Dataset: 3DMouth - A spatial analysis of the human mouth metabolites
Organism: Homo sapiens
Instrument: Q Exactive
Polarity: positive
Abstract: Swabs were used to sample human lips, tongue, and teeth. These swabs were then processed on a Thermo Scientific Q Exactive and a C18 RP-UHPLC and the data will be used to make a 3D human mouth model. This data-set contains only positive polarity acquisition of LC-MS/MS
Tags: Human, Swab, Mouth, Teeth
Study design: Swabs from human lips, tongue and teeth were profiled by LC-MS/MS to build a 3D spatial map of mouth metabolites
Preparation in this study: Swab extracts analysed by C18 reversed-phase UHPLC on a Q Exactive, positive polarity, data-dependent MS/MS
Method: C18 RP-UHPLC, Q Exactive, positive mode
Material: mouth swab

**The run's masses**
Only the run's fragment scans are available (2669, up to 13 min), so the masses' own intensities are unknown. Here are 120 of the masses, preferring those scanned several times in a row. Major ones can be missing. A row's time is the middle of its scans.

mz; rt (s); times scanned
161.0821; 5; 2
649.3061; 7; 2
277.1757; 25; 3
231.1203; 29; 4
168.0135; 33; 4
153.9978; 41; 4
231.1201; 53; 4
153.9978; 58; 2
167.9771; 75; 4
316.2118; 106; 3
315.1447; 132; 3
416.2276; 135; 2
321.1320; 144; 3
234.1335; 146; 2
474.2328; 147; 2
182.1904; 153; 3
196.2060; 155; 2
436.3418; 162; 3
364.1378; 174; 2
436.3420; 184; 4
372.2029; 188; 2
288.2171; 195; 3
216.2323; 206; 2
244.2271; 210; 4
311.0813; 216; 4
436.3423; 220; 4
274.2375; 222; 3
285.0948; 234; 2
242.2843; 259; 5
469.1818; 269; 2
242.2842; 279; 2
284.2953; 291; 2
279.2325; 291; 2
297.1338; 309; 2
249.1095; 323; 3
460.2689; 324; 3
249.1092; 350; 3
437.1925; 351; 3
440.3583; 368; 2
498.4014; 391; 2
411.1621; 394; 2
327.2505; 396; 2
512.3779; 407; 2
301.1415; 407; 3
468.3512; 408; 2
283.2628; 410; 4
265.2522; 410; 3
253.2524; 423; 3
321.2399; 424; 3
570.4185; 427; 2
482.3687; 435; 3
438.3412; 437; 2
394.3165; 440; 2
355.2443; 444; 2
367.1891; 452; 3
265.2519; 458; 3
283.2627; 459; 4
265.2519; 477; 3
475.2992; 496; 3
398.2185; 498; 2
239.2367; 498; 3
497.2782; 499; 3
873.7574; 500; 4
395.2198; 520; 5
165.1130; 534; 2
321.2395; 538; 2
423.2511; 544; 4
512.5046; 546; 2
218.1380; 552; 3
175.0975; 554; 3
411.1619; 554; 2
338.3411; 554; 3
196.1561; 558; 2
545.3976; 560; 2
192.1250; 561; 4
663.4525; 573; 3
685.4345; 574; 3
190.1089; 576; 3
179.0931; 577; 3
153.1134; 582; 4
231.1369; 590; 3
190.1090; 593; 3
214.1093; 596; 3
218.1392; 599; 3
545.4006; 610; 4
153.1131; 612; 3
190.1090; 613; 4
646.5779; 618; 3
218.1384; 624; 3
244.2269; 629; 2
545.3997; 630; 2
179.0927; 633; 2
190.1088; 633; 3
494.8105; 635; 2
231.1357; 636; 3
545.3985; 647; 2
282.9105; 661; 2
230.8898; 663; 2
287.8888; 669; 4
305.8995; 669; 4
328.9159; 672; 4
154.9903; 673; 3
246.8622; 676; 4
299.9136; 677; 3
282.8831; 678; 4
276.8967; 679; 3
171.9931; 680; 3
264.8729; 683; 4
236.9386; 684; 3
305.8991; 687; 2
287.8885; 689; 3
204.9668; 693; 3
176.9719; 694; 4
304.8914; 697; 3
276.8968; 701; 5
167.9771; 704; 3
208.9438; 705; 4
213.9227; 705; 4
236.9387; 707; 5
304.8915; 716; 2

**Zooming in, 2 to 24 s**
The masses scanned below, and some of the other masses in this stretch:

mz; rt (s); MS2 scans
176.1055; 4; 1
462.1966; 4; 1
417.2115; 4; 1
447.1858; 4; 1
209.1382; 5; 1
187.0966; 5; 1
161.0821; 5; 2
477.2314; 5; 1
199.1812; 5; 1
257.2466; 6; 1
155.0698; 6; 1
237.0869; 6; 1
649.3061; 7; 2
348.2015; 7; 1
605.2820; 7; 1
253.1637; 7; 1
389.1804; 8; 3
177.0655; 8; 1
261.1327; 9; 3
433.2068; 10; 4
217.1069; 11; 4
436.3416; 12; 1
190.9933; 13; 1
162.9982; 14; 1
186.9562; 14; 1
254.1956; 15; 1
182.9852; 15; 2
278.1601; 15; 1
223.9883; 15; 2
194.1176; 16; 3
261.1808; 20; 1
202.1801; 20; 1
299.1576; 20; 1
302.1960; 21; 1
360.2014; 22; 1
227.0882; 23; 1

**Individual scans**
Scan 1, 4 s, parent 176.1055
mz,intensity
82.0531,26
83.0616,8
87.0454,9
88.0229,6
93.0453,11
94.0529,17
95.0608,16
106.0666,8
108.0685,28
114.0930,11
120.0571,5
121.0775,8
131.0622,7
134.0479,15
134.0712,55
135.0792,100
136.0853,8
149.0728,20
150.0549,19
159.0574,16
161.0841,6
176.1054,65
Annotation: Fragments with one fitting formula: 114.0930 C6H12NO+, 106.0666 C7H8N+, 87.0454 C4H7O2+, 83.0616 C4H7N2+.

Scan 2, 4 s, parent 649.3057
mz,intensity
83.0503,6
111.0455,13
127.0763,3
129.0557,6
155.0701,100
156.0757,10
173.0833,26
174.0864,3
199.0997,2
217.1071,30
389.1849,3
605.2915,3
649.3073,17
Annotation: Tentative composition C30H49O15+. Confidence 0.66.
Peak assignments:
649.3073 = C30H49O15+ (precursor)
217.1071 = C10H17O5+
129.0557 = C6H9O3+
111.0455 = C6H7O2+
83.0503 = C5H7O+
Candidates for C30H48O15 [M+H]+, with the chance of each:
O=C1CCCCC(=O)OCCOCCOC(=O)CCCCC(=O)OCCOCCOC(=O)CCCCC(=O)OCCOCCO1 (in silico): 0.22
something else: 0.78

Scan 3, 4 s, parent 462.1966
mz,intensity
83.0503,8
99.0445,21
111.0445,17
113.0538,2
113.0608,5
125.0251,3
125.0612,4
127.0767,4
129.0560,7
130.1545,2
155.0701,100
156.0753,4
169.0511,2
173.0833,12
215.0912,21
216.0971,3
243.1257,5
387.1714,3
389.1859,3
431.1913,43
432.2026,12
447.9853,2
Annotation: Formula candidates: C20H32NO11+, score 0.46.

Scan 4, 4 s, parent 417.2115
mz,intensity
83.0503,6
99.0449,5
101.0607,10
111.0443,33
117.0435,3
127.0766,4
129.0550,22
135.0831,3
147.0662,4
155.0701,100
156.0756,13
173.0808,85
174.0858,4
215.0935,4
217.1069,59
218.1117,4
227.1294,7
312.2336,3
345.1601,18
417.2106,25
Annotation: Likely formula C20H32O9 ([M+H]+, ion C20H33O9+). Confidence 0.73.
Peak assignments:
417.2106 = C20H33O9+ (precursor)
227.1294 = C12H19O4+
217.1069 = C10H17O5+
215.0935 = C10H15O5+
173.0808 = C8H13O4+
129.0550 = C6H9O3+
111.0443 = C6H7O2+
101.0607 = C5H9O2+
99.0449 = C5H7O2+
83.0503 = C5H7O+
Candidates for C20H32O9 [M+H]+, with the chance of each:
O=C1CCCCC(=O)OCCOCCOC(=O)CCCCC(=O)OCCCCO1 (in silico): 0.12
CC1CCOC(=O)CCCCC(=O)OCCOCCOC(=O)CCCCC(=O)O1 (in silico): 0.03
something else: 0.85

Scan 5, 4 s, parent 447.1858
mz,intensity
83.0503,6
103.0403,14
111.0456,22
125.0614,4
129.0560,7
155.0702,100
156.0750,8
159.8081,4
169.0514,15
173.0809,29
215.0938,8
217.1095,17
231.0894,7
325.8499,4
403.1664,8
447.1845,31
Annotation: Formula candidates: C20H31O11+, score 0.45. Fragments with one fitting formula: 111.0456 C6H7O2+.

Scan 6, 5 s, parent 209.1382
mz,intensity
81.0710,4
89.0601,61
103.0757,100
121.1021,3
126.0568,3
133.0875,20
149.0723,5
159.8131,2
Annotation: Likely COCCOCCOCCOCCO (C9H20O5, [M+H]+). Confidence 0.71.
Peak assignments:
133.0875 = C6H13O3+ (loss of C3H8O2)
103.0757 = C5H11O2+ from *CCOCCOC
89.0601 = C4H9O2+
81.0710 = C6H9+
Candidates for C9H20O5 [M+H]+, with the chance of each:
COCCOCCOCCOCCO: 0.71
something else: 0.29

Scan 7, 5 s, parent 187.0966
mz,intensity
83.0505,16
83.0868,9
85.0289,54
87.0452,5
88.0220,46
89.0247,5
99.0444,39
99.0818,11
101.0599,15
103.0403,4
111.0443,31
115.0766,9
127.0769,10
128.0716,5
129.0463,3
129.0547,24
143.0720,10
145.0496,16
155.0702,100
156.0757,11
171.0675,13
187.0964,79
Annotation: Likely formula C9H14O4 ([M+H]+, ion C9H15O4+). Confidence 0.72.
Peak assignments:
187.0964 = C9H15O4+ (precursor)
171.0675 = C8H11O4+ (loss of CH4)
145.0496 = C6H9O4+ (loss of C3H6)
143.0720 = C7H11O3+ (loss of C2H4O)
129.0547 = C6H9O3+ (loss of C3H6O)
127.0769 = C7H11O2+ (loss of C2H4O2)
115.0766 = C6H11O2+ (loss of C3H4O2)
111.0443 = C6H7O2+ (loss of C3H8O2)
101.0599 = C5H9O2+ (loss of C4H6O2)
99.0818 = C6H11O+ (loss of C3H4O3)
99.0444 = C5H7O2+ (loss of C4H8O2)
87.0452 = C4H7O2+
85.0289 = C4H5O2+
83.0868 = C6H11+
83.0505 = C5H7O+
Candidates for C9H14O4 [M+H]+, with the chance of each:
4-(1-methoxyethoxy)-2,5-dimethylfuran-3-one, COC(C)OC1=C(C)OC(C)C1=O: 0.16
something else: 0.84

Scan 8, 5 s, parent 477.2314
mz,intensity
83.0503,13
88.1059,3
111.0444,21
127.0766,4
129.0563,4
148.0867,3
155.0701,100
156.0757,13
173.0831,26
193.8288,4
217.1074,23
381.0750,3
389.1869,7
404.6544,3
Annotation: Likely formula C22H36O11 ([M+H]+, ion C22H37O11+). Confidence 0.77.
Peak assignments:
217.1074 = C10H17O5+
173.0831 = C8H13O4+
127.0766 = C7H11O2+
111.0444 = C6H7O2+
83.0503 = C5H7O+
Candidates for C22H36O11 [M+H]+, with the chance of each:
O=C1CCCCC(=O)OCCOCCOC(=O)CCCCC(=O)OCCOCCOCCO1 (in silico): 0.20
something else: 0.80

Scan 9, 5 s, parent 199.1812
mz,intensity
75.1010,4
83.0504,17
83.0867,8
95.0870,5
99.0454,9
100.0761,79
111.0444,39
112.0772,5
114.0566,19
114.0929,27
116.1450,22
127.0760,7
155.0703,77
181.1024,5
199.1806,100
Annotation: Tentative composition C11H23N2O+. This scan alone may not settle the call. Confidence 0.71.
Peak assignments:
199.1806 = C11H23N2O+ (precursor)
116.1450 = C7H18N+ (loss of C4H5NO)
114.0929 = C6H12NO+ (loss of C5H11N)
112.0772 = C6H10NO+ (loss of C5H13N)
100.0761 = C5H10NO+ (loss of C6H13N)
95.0870 = C7H11+
83.0867 = C6H11+
83.0504 = C5H7O+

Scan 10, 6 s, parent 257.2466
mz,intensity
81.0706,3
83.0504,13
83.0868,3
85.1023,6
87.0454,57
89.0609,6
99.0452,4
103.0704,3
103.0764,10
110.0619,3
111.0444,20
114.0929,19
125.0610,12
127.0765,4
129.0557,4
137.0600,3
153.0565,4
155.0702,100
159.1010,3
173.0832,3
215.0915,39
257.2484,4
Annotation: Fragments with one fitting formula: 89.0609 C4H9O2+, 87.0454 C4H7O2+, 85.1023 C6H13+.

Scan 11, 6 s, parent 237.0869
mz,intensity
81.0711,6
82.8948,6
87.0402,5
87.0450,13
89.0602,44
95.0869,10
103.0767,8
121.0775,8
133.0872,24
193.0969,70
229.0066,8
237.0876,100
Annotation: Formula candidates: C11H13N2O4+, score 0.84. Top candidate: [M+H]+ of C11H12N2O4. If C11H13N2O4+: assigned product ions: 193.0969 C10H13N2O2+, 121.0775 C7H9N2+, 95.0869 C7H11+, 89.0602 C4H9O2+, 87.0450 C4H7O2+, 81.0711 C6H9+. Precursor loses CO2 to 193.0969.

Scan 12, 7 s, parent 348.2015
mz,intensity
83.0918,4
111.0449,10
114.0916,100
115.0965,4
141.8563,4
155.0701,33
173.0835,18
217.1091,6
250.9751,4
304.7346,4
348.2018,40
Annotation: Formula candidates: C16H30NO7+, score 0.52. If C16H30NO7+: fragments: 217.1091 C10H17O5+, 111.0449 C6H7O2+.

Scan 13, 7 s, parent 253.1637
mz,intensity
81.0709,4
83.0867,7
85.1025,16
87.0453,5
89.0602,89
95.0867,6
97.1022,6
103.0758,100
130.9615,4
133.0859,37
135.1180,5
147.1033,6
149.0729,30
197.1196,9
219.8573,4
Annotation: Likely 2,5,8,11,14-Pentaoxahexadecan-16-ol, COCCOCCOCCOCCOCCO (C11H24O6, [M+H]+). Confidence 0.86.
Peak assignments:
147.1033 = C7H15O3+ from *CCOCCOCCOC
135.1180 = C10H15+
133.0859 = C6H13O3+
103.0758 = C5H11O2+ from *CCOCCOC
97.1022 = C7H13+
95.0867 = C7H11+
89.0602 = C4H9O2+
87.0453 = C4H7O2+
85.1025 = C6H13+
83.0867 = C6H11+
81.0709 = C6H9+
Candidates for C11H24O6 [M+H]+, with the chance of each:
2,5,8,11,14-Pentaoxahexadecan-16-ol, COCCOCCOCCOCCOCCO: 0.86
something else: 0.14

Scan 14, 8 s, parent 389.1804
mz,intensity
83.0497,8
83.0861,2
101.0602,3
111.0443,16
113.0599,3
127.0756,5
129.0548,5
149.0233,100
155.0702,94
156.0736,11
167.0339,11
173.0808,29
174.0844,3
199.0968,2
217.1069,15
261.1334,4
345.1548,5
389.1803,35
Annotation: Tentatively 1,4,7,14,17-pentaoxacyclotricosane-8,13,18,23-tetrone, O=C1CCCCC(=O)OCCOC(=O)CCCCC(=O)OCCOCCO1 (C18H28O9, [M+H]+). Confidence 0.65.
Peak assignments:
389.1803 = C18H29O9+ (precursor)
345.1548 = C16H25O8+ (loss of C2H4O)
261.1334 = C12H21O6+
217.1069 = C10H17O5+
173.0808 = C8H13O4+
167.0339 = C8H7O4+
149.0233 = C8H5O3+
129.0548 = C6H9O3+
127.0756 = C7H11O2+
111.0443 = C6H7O2+
83.0497 = C5H7O+
Candidates for C18H28O9 [M+H]+, with the chance of each:
1,4,7,14,17-pentaoxacyclotricosane-8,13,18,23-tetrone, O=C1CCCCC(=O)OCCOC(=O)CCCCC(=O)OCCOCCO1: 0.65
something else: 0.35

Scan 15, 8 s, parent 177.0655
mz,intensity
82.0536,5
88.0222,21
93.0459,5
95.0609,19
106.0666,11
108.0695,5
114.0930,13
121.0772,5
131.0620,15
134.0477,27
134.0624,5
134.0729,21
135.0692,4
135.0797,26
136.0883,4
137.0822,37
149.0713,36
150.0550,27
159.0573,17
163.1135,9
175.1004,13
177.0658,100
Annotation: Likely formula C9H8N2O2 ([M+H]+, ion C9H9N2O2+). This scan alone may not settle the call. Confidence 0.75.
Peak assignments:
177.0658 = C9H9N2O2+ (precursor)
159.0573 = C9H7N2O+ (loss of H2O)
150.0550 = C8H8NO2+ (loss of HCN)
149.0713 = C8H9N2O+ (loss of CO)
131.0620 = C8H7N2+ (loss of CH2O2)
121.0772 = C7H9N2+ (loss of C2O2)
106.0666 = C7H8N+ (loss of C2HNO2)
95.0609 = C5H7N2+ (loss of C4H2O2)
93.0459 = C5H5N2+ (loss of C4H4O2)

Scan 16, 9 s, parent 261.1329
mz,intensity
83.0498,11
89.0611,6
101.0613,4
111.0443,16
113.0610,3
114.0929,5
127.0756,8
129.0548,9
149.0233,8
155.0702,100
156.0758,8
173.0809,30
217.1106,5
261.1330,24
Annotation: Probably not a sample metabolite as such: magnesium adduct ion, MgC12H19N3O2+. Confidence 0.65.

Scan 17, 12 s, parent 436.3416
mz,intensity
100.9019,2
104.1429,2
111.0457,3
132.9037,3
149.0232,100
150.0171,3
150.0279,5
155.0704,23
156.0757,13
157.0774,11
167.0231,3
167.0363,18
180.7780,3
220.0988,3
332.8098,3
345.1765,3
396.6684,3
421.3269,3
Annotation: Likely formula C26H42O4 ([M+NH4]+, ion C26H46NO4+). This scan alone may not settle the call. Confidence 0.78.
Peak assignments:
149.0232 = C8H5O3+
Candidates for C26H42O4 [M+NH4]+, with the chance of each:
Dinonyl phthalate, CCCCCCCCCOC(=O)c1ccccc1C(=O)OCCCCCCCCC: 0.07
dinonan-2-yl benzene-1,3-dicarboxylate, CCCCCCCC(C)OC(=O)c1cccc(C(=O)OC(C)CCCCCCC)c1: 0.03
something else: 0.90

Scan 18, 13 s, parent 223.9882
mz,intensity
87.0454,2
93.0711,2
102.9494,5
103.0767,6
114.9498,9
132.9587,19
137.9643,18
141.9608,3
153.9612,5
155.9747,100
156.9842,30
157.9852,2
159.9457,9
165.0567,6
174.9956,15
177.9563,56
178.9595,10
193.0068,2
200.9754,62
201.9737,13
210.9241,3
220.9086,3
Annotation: Reads as inorganic or metal-containing ion. Confidence 0.80.

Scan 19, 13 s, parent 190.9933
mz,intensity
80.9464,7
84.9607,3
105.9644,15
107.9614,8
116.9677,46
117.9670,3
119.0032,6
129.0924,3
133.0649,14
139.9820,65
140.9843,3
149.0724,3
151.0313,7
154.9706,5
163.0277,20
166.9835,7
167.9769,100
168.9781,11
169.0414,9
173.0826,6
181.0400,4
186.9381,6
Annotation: Reads as inorganic or metal-containing ion. Confidence 0.80.

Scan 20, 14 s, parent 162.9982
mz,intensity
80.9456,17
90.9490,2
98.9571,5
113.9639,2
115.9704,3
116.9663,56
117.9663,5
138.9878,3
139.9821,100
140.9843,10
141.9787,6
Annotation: Reads as inorganic or metal-containing ion. Confidence 0.80.

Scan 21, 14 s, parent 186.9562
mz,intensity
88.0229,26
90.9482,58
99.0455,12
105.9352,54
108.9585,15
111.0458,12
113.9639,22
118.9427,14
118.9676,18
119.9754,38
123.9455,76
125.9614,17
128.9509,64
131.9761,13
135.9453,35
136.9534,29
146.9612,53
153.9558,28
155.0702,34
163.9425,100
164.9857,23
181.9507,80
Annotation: Reads as inorganic or metal-containing ion. Confidence 0.80.

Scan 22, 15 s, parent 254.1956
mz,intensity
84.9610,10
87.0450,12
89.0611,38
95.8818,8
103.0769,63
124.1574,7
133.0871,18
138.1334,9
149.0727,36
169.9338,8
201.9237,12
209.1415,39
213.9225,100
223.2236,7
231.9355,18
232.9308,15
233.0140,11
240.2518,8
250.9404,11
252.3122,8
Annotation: Tentative composition C11H28NO5+. Some main peaks are unassigned, so the spectrum may be mixed.

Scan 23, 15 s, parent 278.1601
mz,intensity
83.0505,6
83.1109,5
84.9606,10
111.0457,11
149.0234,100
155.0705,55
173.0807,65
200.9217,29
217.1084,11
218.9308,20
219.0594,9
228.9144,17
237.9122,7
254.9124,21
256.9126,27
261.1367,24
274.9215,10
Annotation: Tentatively 1,4,7,10-tetraoxacyclohexadecane-11,16-dione, O=C1CCCCC(=O)OCCOCCOCCO1 or a related isomer (C12H20O6, [M+NH4]+). Confidence 0.50.
Peak assignments:
261.1367 = C12H21O6+ (loss of NH3)
217.1084 = C10H17O5+ (loss of C2H7NO)
173.0807 = C8H13O4+
149.0234 = C8H5O3+
111.0457 = C6H7O2+
83.0505 = C5H7O+
Candidates for C12H20O6 [M+NH4]+, with the chance of each:
1,4,7,10-tetraoxacyclohexadecane-11,16-dione, O=C1CCCCC(=O)OCCOCCOCCO1: 0.38
1,4,7,10,13,16-hexaoxacyclooctadeca-11,17-diene, C1=COCCOCCOCCOC=COCCO1: 0.04
C1COCCOCC2(OCCOCCO1)C1OC12: 0.04
something else: 0.54

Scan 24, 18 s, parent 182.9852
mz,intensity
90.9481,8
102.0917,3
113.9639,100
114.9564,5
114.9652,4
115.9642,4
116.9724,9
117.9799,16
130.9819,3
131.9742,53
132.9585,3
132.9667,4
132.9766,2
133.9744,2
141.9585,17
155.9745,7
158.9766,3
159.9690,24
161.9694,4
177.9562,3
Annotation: Reads as inorganic or metal-containing ion. Confidence 0.80.

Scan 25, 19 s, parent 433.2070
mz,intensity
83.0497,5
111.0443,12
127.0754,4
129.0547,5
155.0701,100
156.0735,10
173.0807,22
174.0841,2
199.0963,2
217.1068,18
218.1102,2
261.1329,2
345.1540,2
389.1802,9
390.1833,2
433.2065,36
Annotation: Tentatively 1,4,7,14,17,20-hexaoxacyclohexacosane-8,13,21,26-tetrone, O=C1CCCCC(=O)OCCOCCOC(=O)CCCCC(=O)OCCOCCO1 (C20H32O10, [M+H]+). Confidence 0.67. Likely class: Carboxylic acids and derivatives.
Peak assignments:
433.2065 = C20H33O10+ (precursor)
389.1802 = C18H29O9+ (loss of C2H4O)
217.1068 = C10H17O5+
173.0807 = C8H13O4+
129.0547 = C6H9O3+
111.0443 = C6H7O2+
83.0497 = C5H7O+
Candidates for C20H32O10 [M+H]+, with the chance of each:
1,4,7,14,17,20-hexaoxacyclohexacosane-8,13,21,26-tetrone, O=C1CCCCC(=O)OCCOCCOC(=O)CCCCC(=O)OCCOCCO1: 0.67
something else: 0.33

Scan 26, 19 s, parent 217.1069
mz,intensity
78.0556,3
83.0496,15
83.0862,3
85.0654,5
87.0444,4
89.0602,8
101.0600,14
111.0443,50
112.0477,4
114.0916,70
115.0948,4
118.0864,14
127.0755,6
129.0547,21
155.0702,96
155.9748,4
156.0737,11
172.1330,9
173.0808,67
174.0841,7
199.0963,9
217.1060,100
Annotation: Tentative composition C10H17O5+. Confidence 0.78. Likely class: Carboxylic acids and derivatives.
Peak assignments:
217.1060 = C10H17O5+ (precursor)
199.0963 = C10H15O4+ (loss of H2O)
173.0808 = C8H13O4+ (loss of C2H4O)
129.0547 = C6H9O3+ (loss of C4H8O2)
127.0755 = C7H11O2+ (loss of C3H6O3)
111.0443 = C6H7O2+
101.0600 = C5H9O2+
89.0602 = C4H9O2+
85.0654 = C5H9O+
83.0496 = C5H7O+

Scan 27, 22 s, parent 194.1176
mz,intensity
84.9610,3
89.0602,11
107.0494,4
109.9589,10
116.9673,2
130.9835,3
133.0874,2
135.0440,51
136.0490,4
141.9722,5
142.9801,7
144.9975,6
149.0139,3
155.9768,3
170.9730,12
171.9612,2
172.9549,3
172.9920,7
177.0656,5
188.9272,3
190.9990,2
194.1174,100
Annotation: Tentative composition C11H16NO2+. This scan alone may not settle the call. Confidence 0.88.
Peak assignments:
194.1174 = C11H16NO2+ (precursor)
135.0440 = C8H7O2+ (loss of C3H9N)
107.0494 = C7H7O+ (loss of C4H9NO)

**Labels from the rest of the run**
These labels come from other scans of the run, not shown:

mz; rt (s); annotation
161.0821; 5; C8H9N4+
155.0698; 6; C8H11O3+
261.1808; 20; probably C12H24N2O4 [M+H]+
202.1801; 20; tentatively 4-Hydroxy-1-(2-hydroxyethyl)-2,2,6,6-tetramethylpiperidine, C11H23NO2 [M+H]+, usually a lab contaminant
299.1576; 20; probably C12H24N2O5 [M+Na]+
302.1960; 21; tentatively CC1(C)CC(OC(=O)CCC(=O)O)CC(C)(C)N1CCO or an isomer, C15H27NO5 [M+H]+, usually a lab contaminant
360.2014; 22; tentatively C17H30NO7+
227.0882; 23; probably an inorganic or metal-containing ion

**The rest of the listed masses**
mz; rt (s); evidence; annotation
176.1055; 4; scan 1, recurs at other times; no label (perhaps background, or a peak's tail)
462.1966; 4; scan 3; no label
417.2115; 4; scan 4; probably C20H32O9 [M+H]+
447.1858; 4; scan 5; no label
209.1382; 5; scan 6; likely COCCOCCOCCOCCO, C9H20O5 [M+H]+, usually a lab contaminant
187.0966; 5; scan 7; probably C9H14O4 [M+H]+
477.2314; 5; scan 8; probably C22H36O11 [M+H]+
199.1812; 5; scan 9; tentatively C11H23N2O+
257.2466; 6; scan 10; no label
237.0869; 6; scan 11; no label
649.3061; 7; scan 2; tentatively C30H49O15+
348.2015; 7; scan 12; no label
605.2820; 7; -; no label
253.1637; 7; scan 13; likely 2,5,8,11,14-Pentaoxahexadecan-16-ol, C11H24O6 [M+H]+, usually a lab contaminant
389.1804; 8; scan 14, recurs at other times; tentatively 1,4,7,14,17-pentaoxacyclotricosane-8,13,18,23-tetrone, C18H28O9 [M+H]+, usually a lab contaminant (perhaps background, or a peak's tail)
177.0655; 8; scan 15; probably C9H8N2O2 [M+H]+
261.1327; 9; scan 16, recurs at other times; probably a magnesium adduct ion (perhaps background, or a peak's tail)
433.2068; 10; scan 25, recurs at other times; tentatively 1,4,7,14,17,20-hexaoxacyclohexacosane-8,13,21,26-tetrone, C20H32O10 [M+H]+, usually a lab contaminant (perhaps background, or a peak's tail)
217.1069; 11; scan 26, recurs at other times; tentatively C10H17O5+ (perhaps background, or a peak's tail)
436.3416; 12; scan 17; probably C26H42O4 [M+NH4]+
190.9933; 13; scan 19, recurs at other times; probably an inorganic or metal-containing ion (perhaps background, or a peak's tail)
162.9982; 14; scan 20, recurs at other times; probably an inorganic or metal-containing ion (perhaps background, or a peak's tail)
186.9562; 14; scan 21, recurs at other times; probably an inorganic or metal-containing ion (perhaps background, or a peak's tail)
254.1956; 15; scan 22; tentatively C11H28NO5+ (the spectrum may be mixed)
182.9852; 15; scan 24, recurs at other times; probably an inorganic or metal-containing ion (perhaps background, or a peak's tail)
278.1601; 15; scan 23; tentatively 1,4,7,10-tetraoxacyclohexadecane-11,16-dione or an isomer, C12H20O6 [M+NH4]+, usually a lab contaminant
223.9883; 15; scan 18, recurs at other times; probably an inorganic or metal-containing ion (perhaps background, or a peak's tail)
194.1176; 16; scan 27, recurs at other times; tentatively C11H16NO2+ (perhaps background, or a peak's tail)